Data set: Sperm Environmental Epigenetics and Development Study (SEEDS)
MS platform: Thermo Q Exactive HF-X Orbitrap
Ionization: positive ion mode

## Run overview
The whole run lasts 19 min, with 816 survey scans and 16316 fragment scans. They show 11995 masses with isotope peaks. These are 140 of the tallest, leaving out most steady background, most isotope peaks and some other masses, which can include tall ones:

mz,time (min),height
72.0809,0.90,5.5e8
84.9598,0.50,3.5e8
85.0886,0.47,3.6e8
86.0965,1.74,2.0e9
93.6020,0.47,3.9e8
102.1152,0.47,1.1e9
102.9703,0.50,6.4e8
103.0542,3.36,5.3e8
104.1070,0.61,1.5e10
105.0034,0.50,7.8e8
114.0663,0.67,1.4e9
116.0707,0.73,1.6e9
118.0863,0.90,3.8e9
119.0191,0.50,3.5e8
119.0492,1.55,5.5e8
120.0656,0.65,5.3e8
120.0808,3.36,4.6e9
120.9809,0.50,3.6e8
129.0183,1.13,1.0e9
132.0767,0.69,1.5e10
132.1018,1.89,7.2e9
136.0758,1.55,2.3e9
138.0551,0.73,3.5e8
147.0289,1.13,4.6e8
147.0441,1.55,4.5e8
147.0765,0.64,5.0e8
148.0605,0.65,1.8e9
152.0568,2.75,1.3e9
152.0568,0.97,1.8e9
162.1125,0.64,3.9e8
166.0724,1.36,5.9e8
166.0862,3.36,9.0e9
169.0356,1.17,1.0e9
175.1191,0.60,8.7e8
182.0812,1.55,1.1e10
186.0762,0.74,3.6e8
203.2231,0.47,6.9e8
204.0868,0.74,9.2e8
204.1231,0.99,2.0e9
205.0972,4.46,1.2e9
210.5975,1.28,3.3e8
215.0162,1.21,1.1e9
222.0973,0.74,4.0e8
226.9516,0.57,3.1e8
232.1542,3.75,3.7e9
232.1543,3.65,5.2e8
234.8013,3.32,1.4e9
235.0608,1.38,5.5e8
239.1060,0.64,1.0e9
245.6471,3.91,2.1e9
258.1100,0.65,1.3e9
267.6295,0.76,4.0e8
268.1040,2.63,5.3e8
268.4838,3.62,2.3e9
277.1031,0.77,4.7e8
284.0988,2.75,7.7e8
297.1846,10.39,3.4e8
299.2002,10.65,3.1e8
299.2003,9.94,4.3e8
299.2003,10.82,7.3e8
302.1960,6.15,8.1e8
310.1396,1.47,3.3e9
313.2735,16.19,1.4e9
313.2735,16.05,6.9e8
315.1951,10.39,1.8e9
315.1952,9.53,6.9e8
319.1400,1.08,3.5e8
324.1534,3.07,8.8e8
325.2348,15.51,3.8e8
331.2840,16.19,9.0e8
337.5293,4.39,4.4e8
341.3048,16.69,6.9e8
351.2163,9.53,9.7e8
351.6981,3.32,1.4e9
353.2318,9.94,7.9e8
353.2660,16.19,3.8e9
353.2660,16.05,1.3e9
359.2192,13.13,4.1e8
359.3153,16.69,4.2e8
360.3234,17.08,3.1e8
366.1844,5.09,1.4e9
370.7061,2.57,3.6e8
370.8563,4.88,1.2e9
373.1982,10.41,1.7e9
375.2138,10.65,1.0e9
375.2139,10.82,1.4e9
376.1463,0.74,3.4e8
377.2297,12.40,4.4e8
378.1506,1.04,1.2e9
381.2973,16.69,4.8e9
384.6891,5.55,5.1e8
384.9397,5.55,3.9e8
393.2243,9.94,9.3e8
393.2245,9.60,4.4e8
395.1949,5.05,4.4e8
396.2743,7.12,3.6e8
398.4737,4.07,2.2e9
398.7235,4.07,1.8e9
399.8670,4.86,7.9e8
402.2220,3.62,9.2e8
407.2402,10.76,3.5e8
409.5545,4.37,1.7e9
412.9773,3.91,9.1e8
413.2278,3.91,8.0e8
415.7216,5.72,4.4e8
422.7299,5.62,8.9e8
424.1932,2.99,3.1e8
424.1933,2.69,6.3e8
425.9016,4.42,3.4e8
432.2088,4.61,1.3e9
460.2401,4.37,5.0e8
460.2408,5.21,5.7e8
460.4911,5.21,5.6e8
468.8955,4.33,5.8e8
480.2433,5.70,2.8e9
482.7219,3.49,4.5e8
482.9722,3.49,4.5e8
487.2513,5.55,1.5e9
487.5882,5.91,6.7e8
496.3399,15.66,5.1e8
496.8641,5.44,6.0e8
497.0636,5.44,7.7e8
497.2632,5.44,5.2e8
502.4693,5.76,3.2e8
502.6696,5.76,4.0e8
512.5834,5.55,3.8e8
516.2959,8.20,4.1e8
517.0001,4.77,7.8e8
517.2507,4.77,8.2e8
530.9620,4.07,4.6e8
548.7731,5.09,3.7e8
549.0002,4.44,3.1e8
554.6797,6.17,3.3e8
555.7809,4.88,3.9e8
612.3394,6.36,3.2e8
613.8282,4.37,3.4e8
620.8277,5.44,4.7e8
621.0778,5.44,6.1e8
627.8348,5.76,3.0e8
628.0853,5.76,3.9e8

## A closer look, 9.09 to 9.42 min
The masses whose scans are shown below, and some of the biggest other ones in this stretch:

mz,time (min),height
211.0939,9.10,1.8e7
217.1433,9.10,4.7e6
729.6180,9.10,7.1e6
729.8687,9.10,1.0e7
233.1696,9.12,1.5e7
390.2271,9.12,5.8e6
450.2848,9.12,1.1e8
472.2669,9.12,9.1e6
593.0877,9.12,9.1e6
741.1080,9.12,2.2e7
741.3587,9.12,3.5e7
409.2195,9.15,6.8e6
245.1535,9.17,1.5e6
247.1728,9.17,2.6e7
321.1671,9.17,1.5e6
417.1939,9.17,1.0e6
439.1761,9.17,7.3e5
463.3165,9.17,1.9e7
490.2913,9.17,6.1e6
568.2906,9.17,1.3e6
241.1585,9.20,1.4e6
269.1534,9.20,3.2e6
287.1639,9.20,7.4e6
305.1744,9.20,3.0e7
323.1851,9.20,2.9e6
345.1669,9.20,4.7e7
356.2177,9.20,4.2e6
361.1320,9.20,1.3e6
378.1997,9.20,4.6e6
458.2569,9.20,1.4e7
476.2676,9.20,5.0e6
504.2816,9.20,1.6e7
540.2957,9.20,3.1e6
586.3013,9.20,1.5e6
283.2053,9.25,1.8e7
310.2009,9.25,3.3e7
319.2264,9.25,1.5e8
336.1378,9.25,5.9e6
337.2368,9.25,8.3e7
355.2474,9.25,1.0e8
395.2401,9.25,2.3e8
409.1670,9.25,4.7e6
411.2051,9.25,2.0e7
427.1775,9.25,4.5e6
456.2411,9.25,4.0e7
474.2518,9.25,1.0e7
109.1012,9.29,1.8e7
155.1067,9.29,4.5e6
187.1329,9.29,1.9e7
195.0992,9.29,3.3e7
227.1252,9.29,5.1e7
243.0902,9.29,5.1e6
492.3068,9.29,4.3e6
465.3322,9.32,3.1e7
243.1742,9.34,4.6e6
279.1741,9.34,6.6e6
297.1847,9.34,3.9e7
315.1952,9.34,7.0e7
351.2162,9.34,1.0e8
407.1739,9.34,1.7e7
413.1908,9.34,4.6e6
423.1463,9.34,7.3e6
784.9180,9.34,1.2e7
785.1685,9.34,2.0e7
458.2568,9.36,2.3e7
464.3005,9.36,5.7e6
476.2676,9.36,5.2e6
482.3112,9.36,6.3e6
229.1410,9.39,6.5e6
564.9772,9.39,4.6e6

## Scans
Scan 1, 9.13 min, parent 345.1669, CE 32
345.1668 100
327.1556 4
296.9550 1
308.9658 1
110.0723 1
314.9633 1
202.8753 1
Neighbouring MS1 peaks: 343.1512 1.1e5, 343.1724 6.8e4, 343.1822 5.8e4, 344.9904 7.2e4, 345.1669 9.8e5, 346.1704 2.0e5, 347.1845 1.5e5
Best ion formula, uncertain: C18H26NaO5+.

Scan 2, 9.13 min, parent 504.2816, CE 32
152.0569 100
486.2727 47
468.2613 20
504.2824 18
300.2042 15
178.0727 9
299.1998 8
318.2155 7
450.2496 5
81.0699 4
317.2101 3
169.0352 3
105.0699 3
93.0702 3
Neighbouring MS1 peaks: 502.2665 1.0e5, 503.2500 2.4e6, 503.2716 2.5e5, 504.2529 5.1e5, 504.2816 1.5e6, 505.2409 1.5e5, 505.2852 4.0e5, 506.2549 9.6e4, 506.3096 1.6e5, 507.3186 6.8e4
Likely formula C25H37N5O6 ([M+H]+, ion C25H38N5O6+). Class: Fatty Acyls.
Ranked candidates for C25H37N5O6 [M+H]+:
O=C(CCCCCCC1C(=O)CC(O)C1C=CC(O)CCCCCO)Nc1nc2[nH]cnc2c(=O)[nH]1 (in silico) (0.14)
none of these (0.86)
Peaks:
504.2824 = C25H38N5O6+ (precursor)
486.2727 = C25H36N5O5+
468.2613 = C25H34N5O4+
450.2496 = C25H32N5O3+
300.2042 = C13H26N5O3+
178.0727 = C7H8N5O+
152.0569 = C5H6N5O+

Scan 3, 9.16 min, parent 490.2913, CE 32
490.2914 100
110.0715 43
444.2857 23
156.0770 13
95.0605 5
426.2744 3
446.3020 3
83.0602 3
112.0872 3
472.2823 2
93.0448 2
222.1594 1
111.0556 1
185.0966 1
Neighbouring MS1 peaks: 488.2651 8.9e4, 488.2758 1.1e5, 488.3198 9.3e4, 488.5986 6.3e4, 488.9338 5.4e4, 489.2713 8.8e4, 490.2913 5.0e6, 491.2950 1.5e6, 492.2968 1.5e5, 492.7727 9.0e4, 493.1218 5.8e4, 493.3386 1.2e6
Likely formula C26H39N3O6 ([M+H]+, ion C26H40N3O6+).
Ranked candidates for C26H39N3O6 [M+H]+:
O=C(CCCCCCC1C(=O)C=CC1C=CC(O)CCCCCO)NC(Cc1cnc[nH]1)C(=O)O (in silico) (0.09)
CCCCCC(O)C=CC1C(O)CC(=O)C1CC=CCCCC(=O)NC(Cc1cnc[nH]1)C(=O)O (in silico) (0.04)
none of these (0.87)
Peaks:
490.2914 = C26H40N3O6+ (precursor)
472.2823 = C26H38N3O5+
446.3020 = C25H40N3O4+
444.2857 = C25H38N3O4+
426.2744 = C25H36N3O3+
156.0770 = C6H10N3O2+
112.0872 = C5H10N3+
110.0715 = C5H8N3+
95.0605 = C5H7N2+
83.0602 = C4H7N2+

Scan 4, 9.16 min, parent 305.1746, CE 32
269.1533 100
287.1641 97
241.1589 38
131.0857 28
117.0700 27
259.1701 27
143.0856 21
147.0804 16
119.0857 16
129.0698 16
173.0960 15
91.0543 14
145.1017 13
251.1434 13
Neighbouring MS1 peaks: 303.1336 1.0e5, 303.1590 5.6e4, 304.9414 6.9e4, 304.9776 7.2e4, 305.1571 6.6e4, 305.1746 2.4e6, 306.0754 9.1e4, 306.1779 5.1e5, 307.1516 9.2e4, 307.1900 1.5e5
Ion formula C18H25O4+; adduct and structure open.
Peaks:
287.1641 = C18H23O3+
269.1533 = C18H21O2+
259.1701 = C17H23O2+
251.1434 = C18H19O+
241.1589 = C17H21O+
173.0960 = C12H13O+
147.0804 = C10H11O+
145.1017 = C11H13+
143.0856 = C11H11+
131.0857 = C10H11+
129.0698 = C10H9+
119.0857 = C9H11+
117.0700 = C9H9+
91.0543 = C7H7+

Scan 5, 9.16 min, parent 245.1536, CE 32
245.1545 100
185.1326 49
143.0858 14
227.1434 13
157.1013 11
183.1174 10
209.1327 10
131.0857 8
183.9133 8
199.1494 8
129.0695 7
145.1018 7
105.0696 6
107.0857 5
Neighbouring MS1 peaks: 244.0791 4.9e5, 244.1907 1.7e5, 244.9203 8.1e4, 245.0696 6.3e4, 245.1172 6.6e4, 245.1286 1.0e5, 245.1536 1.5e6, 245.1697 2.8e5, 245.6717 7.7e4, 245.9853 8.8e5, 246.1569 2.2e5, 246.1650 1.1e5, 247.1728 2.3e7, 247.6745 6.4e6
Ion formula C16H21O2+; adduct and structure open.
Peaks:
245.1545 = C16H21O2+ (precursor)
227.1434 = C16H19O+
209.1327 = C16H17+
185.1326 = C14H17+
183.1174 = C14H15+
157.1013 = C12H13+
145.1018 = C11H13+
143.0858 = C11H11+
131.0857 = C10H11+
129.0695 = C10H9+
107.0857 = C8H11+
105.0696 = C8H9+

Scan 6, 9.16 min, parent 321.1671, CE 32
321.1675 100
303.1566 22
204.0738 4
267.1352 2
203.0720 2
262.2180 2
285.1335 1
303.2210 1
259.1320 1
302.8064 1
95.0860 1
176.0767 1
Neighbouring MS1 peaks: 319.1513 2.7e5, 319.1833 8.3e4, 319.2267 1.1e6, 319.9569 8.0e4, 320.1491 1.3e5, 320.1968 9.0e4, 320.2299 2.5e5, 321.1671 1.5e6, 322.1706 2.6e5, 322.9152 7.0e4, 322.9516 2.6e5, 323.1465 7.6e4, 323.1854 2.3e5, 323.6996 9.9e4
Mass differences fit H2O to 303.1566.

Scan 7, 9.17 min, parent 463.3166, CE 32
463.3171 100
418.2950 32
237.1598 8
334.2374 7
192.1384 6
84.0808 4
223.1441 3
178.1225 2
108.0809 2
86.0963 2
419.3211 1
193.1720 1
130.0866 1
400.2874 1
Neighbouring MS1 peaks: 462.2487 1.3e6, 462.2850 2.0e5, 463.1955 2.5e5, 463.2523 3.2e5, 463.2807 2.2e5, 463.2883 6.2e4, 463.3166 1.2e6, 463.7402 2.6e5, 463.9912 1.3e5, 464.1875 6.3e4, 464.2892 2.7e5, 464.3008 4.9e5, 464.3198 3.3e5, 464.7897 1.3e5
Best ion formula, uncertain: C26H43N2O5+. The spectrum may be mixed.
Peaks:
463.3171 = C26H43N2O5+ (precursor)
418.2950 = C25H40NO4+
334.2374 = C20H32NO3+
237.1598 = C13H21N2O2+
223.1441 = C12H19N2O2+
192.1384 = C12H18NO+
178.1225 = C11H16NO+
108.0809 = C7H10N+
86.0963 = C5H12N+
84.0808 = C5H10N+

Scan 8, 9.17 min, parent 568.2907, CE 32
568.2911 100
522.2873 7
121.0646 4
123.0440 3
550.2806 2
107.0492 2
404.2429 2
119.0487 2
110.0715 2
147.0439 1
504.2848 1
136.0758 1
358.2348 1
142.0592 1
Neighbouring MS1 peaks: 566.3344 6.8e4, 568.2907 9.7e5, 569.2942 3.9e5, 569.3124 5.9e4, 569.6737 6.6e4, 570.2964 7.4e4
Best ion formula, uncertain: C32H42NO8+.
Peaks:
568.2911 = C32H42NO8+ (precursor)
550.2806 = C32H40NO7+
522.2873 = C31H40NO6+
404.2429 = C23H34NO5+
147.0439 = C9H7O2+
136.0758 = C8H10NO+
123.0440 = C7H7O2+
121.0646 = C8H9O+
119.0487 = C8H7O+
107.0492 = C7H7O+

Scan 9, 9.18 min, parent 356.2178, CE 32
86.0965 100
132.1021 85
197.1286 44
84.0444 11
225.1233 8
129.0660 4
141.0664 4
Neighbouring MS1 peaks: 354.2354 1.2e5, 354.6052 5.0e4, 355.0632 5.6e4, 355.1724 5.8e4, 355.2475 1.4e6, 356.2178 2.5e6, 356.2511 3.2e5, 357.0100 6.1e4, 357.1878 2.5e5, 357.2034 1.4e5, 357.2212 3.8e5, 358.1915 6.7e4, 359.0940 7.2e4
Ion formula C17H30N3O5+; adduct and structure open.
Peaks:
225.1233 = C11H17N2O3+
197.1286 = C10H17N2O2+
132.1021 = C6H14NO2+
129.0660 = C5H9N2O2+
86.0965 = C5H12N+
84.0444 = C4H6NO+

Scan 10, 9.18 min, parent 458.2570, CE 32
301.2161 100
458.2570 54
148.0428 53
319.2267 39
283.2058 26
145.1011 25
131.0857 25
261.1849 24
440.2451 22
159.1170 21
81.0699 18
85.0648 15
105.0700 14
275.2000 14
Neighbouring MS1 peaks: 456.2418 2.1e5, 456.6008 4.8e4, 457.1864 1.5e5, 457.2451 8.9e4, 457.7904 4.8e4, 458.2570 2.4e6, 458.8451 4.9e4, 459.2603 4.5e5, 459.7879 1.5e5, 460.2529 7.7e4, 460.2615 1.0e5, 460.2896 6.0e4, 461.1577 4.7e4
Ion formula C23H40NO6S+; adduct and structure open.
Peaks:
458.2570 = C23H40NO6S+ (precursor)
319.2267 = C20H31O3+
301.2161 = C20H29O2+
283.2058 = C20H27O+
275.2000 = C18H27O2+
261.1849 = C17H25O2+
159.1170 = C12H15+
148.0428 = C5H10NO2S+
145.1011 = C11H13+
131.0857 = C10H11+
105.0700 = C8H9+
85.0648 = C5H9O+
81.0699 = C6H9+

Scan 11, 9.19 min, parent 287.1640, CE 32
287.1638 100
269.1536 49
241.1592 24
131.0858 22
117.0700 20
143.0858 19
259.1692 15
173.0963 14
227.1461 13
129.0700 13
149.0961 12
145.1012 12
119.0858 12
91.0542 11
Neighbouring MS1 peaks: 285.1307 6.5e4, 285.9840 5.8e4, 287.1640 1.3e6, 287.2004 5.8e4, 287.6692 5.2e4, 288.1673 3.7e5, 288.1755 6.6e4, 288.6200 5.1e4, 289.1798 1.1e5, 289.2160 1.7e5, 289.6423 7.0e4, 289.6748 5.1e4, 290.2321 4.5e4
Comes out with scan 4, and the two masses fit one molecule, C18H24O4, as [M+H]+ there and [M+H-H2O]+ here. The ion is then C18H23O3+.
Peaks:
287.1638 = C18H23O3+ (precursor)
269.1536 = C18H21O2+
259.1692 = C17H23O2+
241.1592 = C17H21O+
173.0963 = C12H13O+
149.0961 = C10H13O+
145.1012 = C11H13+
143.0858 = C11H11+
131.0858 = C10H11+
129.0700 = C10H9+
119.0858 = C9H11+
117.0700 = C9H9+
91.0542 = C7H7+

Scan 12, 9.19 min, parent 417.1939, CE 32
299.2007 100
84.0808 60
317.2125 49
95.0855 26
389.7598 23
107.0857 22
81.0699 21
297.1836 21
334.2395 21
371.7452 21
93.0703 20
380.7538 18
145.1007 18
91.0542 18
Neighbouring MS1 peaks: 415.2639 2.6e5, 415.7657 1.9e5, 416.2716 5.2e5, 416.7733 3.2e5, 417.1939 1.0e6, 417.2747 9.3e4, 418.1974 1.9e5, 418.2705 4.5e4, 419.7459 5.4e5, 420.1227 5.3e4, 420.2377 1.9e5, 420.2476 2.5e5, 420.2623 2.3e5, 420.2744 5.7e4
Formula candidates: C23H30ClN2O3+, score 0.11. By mass alone: 107.0857 C8H11+, 95.0855 C7H11+, 93.0703 C7H9+, 91.0542 C7H7+, 84.0808 C5H10N+, 81.0699 C6H9+. Often a marker: 91.0542 (benzyl or tropylium), 84.0808 (lysine or pipecolate immonium); isomers are possible.

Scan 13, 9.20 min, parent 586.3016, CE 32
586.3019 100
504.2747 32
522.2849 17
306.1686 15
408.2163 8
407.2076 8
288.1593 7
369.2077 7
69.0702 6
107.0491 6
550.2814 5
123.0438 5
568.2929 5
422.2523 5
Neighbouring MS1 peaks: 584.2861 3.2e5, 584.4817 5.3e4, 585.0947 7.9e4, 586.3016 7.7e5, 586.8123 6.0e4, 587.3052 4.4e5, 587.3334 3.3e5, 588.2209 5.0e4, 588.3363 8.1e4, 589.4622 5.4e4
Best ion formula, uncertain: C32H44NO9+.
Peaks:
586.3019 = C32H44NO9+ (precursor)
568.2929 = C32H42NO8+
550.2814 = C32H40NO7+
522.2849 = C31H40NO6+
504.2747 = C31H38NO5+
408.2163 = C25H30NO4+
407.2076 = C22H31O7+
369.2077 = C23H29O4+
288.1593 = C17H22NO3+
123.0438 = C7H7O2+
107.0491 = C7H7O+
69.0702 = C5H9+

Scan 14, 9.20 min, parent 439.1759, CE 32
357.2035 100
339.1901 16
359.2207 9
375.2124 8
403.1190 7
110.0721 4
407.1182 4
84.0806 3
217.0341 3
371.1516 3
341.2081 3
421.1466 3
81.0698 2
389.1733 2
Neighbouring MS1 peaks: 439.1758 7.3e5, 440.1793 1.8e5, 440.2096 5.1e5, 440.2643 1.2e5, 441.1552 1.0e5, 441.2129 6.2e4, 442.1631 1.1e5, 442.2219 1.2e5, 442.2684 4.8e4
Best ion formula, uncertain: C18H27N6O5S+. This ion alone may not settle the call.
Peaks:
359.2207 = C18H27N6O2+
357.2035 = C18H25N6O2+
339.1901 = C15H25N5O4+•
110.0721 = C5H8N3+

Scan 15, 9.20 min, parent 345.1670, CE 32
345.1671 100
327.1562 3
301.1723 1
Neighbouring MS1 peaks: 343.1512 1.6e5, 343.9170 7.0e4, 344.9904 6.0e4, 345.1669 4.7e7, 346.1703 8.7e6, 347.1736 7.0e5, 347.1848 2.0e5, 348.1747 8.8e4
Likely formula C18H26O5 ([M+Na]+, ion C18H26NaO5+). This ion alone may not settle the call.
Peaks:
345.1671 = C18H26NaO5+ (precursor)
327.1562 = C18H24NaO4+

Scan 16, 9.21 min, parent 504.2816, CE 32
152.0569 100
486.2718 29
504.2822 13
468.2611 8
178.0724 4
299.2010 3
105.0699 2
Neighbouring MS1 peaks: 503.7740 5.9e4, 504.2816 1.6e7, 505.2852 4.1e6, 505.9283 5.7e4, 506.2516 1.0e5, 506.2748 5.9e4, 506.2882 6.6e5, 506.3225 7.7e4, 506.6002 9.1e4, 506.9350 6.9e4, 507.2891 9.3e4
Likely formula C25H37N5O6 ([M+H]+, ion C25H38N5O6+). Class: Fatty Acyls.
Ranked candidates for C25H37N5O6 [M+H]+:
O=C(CCCCCCC1C(=O)CC(O)C1C=CC(O)CCCCCO)Nc1nc2[nH]cnc2c(=O)[nH]1 (in silico) (0.14)
none of these (0.86)
Peaks:
504.2822 = C25H38N5O6+ (precursor)
486.2718 = C25H36N5O5+
468.2611 = C25H34N5O4+
178.0724 = C7H8N5O+
152.0569 = C5H6N5O+

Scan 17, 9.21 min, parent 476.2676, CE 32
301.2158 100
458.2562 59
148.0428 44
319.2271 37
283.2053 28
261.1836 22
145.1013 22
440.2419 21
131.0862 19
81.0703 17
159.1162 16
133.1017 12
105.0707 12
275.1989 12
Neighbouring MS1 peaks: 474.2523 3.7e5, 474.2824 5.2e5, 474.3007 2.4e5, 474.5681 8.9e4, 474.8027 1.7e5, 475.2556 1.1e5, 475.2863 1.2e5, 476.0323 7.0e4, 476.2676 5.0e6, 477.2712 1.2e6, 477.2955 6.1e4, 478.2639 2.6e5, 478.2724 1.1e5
Likely formula C23H41NO7S ([M+H]+, ion C23H42NO7S+). Class: Fatty Acyls.
Peaks:
458.2562 = C23H40NO6S+
319.2271 = C20H31O3+
301.2158 = C20H29O2+
283.2053 = C20H27O+
159.1162 = C12H15+
148.0428 = C5H10NO2S+
145.1013 = C11H13+
133.1017 = C10H13+
131.0862 = C10H11+
105.0707 = C8H9+
81.0703 = C6H9+

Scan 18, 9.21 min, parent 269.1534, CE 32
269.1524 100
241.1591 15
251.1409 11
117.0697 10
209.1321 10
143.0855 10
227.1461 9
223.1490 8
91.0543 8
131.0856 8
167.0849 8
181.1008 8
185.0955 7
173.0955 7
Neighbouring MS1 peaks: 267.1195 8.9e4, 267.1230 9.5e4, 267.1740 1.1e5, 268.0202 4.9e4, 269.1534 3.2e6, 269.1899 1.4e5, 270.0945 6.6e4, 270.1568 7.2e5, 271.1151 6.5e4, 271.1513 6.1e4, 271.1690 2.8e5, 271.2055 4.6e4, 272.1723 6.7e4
Elutes with scan 4, and the two masses fit one molecule, C18H24O4, as [M+H]+ there and [M+H-2H2O]+ here. The ion is then C18H21O2+.
Peaks:
269.1524 = C18H21O2+ (precursor)
241.1591 = C17H21O+
223.1490 = C17H19+
209.1321 = C16H17+
185.0955 = C13H13O+
181.1008 = C14H13+
173.0955 = C12H13O+
167.0849 = C13H11+
143.0855 = C11H11+
131.0856 = C10H11+
117.0697 = C9H9+
91.0543 = C7H7+

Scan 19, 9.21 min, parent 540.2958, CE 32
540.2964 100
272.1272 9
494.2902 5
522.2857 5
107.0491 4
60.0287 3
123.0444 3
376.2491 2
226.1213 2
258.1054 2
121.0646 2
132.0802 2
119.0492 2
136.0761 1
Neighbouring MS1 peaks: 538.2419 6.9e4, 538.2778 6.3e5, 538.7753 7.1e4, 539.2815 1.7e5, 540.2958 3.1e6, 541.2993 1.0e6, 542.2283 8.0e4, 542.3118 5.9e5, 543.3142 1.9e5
Best ion formula, uncertain: C31H42NO7+.
Peaks:
540.2964 = C31H42NO7+ (precursor)
522.2857 = C31H40NO6+
494.2902 = C30H40NO5+
376.2491 = C22H34NO4+
136.0761 = C8H10NO+
132.0802 = C9H10N+
123.0444 = C7H7O2+
121.0646 = C8H9O+
119.0492 = C8H7O+
107.0491 = C7H7O+

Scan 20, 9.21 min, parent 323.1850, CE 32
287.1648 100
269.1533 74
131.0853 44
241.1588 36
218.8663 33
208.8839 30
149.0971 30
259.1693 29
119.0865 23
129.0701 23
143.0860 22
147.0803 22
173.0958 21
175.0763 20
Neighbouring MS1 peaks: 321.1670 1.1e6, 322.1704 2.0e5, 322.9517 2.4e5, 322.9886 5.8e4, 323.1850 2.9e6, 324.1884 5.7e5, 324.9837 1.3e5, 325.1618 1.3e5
Appears at about the same time as scan 15, and the two masses fit one molecule, C18H26O5, as [M+Na]+ there and [M+H]+ here. That would make the ion C18H27O5+.
Peaks:
287.1648 = C18H23O3+
269.1533 = C18H21O2+
259.1693 = C17H23O2+
241.1588 = C17H21O+
175.0763 = C11H11O2+
173.0958 = C12H13O+
149.0971 = C10H13O+
147.0803 = C10H11O+
143.0860 = C11H11+
131.0853 = C10H11+
129.0701 = C10H9+
119.0865 = C9H11+

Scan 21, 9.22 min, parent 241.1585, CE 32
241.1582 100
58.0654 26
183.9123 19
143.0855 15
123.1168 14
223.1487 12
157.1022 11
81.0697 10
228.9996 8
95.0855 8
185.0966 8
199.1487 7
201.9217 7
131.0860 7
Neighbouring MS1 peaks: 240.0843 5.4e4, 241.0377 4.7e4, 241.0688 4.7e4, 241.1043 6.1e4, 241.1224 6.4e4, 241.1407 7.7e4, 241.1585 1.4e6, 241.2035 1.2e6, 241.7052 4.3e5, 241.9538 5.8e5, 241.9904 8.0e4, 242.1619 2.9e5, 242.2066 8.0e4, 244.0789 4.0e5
Elutes with scan 4, which has this ion among its fragments, so it may be a piece formed before the scan. Without that clue: Ion formula C17H21O+; adduct and structure open. This scan alone may not settle the call. The spectrum may be mixed.
Peaks:
241.1582 = C17H21O+ (precursor)
223.1487 = C17H19+
199.1487 = C15H19+
185.0966 = C13H13O+
157.1022 = C12H13+
143.0855 = C11H11+
131.0860 = C10H11+
123.1168 = C9H15+
95.0855 = C7H11+
81.0697 = C6H9+

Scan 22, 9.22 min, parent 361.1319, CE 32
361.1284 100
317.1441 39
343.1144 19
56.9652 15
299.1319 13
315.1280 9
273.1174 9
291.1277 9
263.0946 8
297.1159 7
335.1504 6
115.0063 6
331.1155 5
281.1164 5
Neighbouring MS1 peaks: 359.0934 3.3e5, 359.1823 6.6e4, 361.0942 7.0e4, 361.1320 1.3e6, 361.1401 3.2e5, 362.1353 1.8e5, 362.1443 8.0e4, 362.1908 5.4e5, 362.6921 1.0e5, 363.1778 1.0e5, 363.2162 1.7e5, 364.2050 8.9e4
Mass differences fit CH2O2 + H2O to 297.1159.

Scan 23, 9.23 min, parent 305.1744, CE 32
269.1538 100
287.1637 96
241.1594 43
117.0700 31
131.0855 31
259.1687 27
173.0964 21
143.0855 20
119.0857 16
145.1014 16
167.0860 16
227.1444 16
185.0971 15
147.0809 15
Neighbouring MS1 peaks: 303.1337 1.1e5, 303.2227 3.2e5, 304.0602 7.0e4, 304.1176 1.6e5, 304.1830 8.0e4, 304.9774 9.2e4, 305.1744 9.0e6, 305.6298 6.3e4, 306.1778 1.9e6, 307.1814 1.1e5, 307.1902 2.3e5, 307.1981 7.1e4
Ion formula C18H25O4+; adduct and structure open.
Peaks:
287.1637 = C18H23O3+
269.1538 = C18H21O2+
259.1687 = C17H23O2+
241.1594 = C17H21O+
185.0971 = C13H13O+
173.0964 = C12H13O+
167.0860 = C13H11+
147.0809 = C10H11O+
145.1014 = C11H13+
143.0855 = C11H11+
131.0855 = C10H11+
119.0857 = C9H11+
117.0700 = C9H9+

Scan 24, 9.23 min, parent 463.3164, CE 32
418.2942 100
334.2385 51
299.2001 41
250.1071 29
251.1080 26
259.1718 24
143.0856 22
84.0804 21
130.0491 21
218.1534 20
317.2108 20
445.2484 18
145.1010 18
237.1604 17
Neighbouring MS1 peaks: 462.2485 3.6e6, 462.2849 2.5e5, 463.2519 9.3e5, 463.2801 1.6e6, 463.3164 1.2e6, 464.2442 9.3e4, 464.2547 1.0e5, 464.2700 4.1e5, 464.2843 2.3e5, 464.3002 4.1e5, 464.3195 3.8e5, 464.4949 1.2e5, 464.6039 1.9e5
Best ion formula, uncertain: C26H43N2O5+. The spectrum may be mixed.
Peaks:
418.2942 = C25H40NO4+
334.2385 = C20H32NO3+
317.2108 = C20H29O3+
299.2001 = C20H27O2+
250.1071 = C13H16NO4+
237.1604 = C13H21N2O2+
218.1534 = C14H20NO+
145.1010 = C11H13+
143.0856 = C11H11+
130.0491 = C5H8NO3+
84.0804 = C5H10N+

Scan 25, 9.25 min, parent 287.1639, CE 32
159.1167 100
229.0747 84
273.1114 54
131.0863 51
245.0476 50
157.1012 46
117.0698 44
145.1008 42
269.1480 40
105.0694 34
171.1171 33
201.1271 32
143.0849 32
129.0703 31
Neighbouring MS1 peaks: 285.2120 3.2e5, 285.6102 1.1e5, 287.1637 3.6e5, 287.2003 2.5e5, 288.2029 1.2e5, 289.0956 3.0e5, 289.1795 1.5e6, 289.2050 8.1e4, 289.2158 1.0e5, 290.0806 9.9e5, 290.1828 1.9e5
Comes out with scan 4, and the two masses fit one molecule, C18H24O4, as [M+H]+ there and [M+H-H2O]+ here. So this ion is probably C18H23O3+.
Peaks:
201.1271 = C14H17O+
171.1171 = C13H15+
159.1167 = C12H15+
157.1012 = C12H13+
145.1008 = C11H13+
143.0849 = C11H11+
131.0863 = C10H11+
129.0703 = C10H9+
117.0698 = C9H9+
105.0694 = C8H9+

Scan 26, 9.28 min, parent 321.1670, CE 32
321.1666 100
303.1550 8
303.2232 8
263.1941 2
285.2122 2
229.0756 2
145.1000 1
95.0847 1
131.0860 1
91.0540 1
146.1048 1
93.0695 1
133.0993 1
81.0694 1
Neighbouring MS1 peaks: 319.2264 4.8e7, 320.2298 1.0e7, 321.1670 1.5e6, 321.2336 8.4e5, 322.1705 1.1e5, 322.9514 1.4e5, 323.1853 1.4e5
Best ion formula, uncertain: C16H26NaO5+. This spectrum alone may not be enough to confirm it.

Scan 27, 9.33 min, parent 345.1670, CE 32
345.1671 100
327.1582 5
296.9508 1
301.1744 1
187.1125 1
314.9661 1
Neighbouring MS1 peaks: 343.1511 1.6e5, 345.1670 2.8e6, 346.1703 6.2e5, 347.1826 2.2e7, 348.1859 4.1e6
[M+Na]+ of C18H26O5; best candidate, uncertain: Zeranol, CC1CCCC(O)CCCCCc2cc(O)cc(O)c2C(=O)O1.
Ranked candidates for C18H26O5 [M+Na]+:
Zeranol, CC1CCCC(O)CCCCCc2cc(O)cc(O)c2C(=O)O1 (0.67)
CC(O)CCCC1CCCCCc2cc(O)cc(O)c2C(=O)O1 (0.03)
none of these (0.30)
Peaks:
345.1671 = C18H26NaO5+ (precursor)
327.1582 = C18H24NaO4+
187.1125 = C13H15O+

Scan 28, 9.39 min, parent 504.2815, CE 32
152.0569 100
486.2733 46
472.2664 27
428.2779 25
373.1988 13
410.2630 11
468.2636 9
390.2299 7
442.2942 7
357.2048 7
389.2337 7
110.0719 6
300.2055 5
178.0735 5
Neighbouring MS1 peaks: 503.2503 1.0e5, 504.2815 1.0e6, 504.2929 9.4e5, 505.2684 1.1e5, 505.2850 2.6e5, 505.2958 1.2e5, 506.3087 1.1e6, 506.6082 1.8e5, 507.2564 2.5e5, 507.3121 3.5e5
Best ion formula, uncertain: C25H38N5O6+.
Peaks:
486.2733 = C25H36N5O5+
428.2779 = C24H36N4O3+•
390.2299 = C23H28N5O+
373.1988 = C20H27N3O4+•
152.0569 = C5H6N5O+
110.0719 = C5H8N3+

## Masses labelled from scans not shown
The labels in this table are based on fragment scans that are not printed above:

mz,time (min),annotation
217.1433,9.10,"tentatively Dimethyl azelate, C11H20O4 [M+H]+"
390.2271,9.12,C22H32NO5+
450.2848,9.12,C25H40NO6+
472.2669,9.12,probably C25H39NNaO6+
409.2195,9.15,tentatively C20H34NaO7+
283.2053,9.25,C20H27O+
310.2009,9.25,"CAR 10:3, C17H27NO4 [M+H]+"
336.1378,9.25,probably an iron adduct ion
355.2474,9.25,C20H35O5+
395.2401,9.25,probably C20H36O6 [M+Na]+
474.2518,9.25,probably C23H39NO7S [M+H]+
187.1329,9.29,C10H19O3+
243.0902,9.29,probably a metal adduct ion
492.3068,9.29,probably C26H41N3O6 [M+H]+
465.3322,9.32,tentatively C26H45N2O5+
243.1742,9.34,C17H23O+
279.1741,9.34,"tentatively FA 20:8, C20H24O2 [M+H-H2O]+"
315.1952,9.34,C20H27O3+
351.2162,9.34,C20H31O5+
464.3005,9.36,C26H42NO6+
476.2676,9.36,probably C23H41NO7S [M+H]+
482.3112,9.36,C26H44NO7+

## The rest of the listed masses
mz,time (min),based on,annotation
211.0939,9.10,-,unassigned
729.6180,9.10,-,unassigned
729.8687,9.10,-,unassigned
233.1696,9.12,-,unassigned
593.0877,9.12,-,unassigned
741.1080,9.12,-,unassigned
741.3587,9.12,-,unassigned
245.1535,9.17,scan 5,C16H21O2+
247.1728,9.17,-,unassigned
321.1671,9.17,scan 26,tentatively C16H26NaO5+
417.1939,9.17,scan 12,unassigned
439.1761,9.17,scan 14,tentatively C18H27N6O5S+
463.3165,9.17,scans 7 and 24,tentatively C26H43N2O5+ (the spectrum may be mixed)
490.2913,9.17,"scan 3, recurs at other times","probably C26H39N3O6 [M+H]+ (perhaps background, or a peak's tail)"
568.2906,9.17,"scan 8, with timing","C32H42NO8+, probably an in-source fragment of the molecule that gives 586.3013 (tentatively C32H44NO9+)"
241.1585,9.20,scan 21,probably C17H21O+ (the spectrum may be mixed)
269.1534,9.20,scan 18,C18H21O2+
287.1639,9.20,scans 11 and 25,C18H23O3+
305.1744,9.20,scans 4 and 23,C18H25O4+
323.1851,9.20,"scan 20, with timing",probably [M+H]+ of the molecule that gives 345.1669 (tentatively Zeranol)
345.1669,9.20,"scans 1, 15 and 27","tentatively Zeranol, C18H26O5 [M+Na]+"
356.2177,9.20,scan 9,C17H30N3O5+
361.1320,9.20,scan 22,unassigned
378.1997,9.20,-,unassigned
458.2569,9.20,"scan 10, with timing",probably [M+H-H2O]+ of the molecule that gives 476.2676 (C23H41NO7S)
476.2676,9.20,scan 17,probably C23H41NO7S [M+H]+
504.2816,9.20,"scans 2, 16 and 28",probably C25H37N5O6 [M+H]+
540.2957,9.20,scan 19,tentatively C31H42NO7+
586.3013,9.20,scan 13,tentatively C32H44NO9+
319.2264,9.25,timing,probably [M+H-2H2O]+ of the molecule that gives 355.2474 (C20H34O5)
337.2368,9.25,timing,probably [M+H-H2O]+ of the molecule that gives 355.2474 (C20H34O5)
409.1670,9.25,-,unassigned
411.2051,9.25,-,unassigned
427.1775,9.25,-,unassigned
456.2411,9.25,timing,probably [M+H-H2O]+ of the molecule that gives 474.2518 (C23H39NO7S)
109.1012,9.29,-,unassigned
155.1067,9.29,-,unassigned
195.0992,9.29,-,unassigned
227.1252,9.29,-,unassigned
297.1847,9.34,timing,probably [M+H]+ of the molecule that gives 279.1741 (tentatively FA 20:8)
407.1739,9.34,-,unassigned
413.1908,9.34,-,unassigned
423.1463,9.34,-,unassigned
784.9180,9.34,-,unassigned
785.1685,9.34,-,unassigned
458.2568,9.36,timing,probably [M+H-H2O]+ of the molecule that gives 476.2676 (C23H41NO7S)
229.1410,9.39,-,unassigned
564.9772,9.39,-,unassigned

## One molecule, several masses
- At 9.20 min, 2 masses probably come from one molecule, tentatively Zeranol (C18H26O5): 345.1669 [M+Na]+ and 323.1851 [M+H]+.
- At 9.20 min, 2 masses probably come from one molecule, C23H41NO7S: 476.2676 [M+H]+ and 458.2569 [M+H-H2O]+.
- At 9.25 min, 2 masses probably come from one molecule, C23H39NO7S: 474.2518 [M+H]+ and 456.2411 [M+H-H2O]+.
- At 9.25 min, 3 masses probably come from one molecule, C20H34O5: 355.2474 [M+H]+, 337.2368 [M+H-H2O]+ and 319.2264 [M+H-2H2O]+.
- At 9.34 min, 2 masses probably come from one molecule, tentatively FA 20:8 (C20H24O2): 279.1741 [M+H-H2O]+ and 297.1847 [M+H]+.
- At 9.36 min, 2 masses probably come from one molecule, C23H41NO7S: 476.2676 [M+H]+ and 458.2568 [M+H-H2O]+.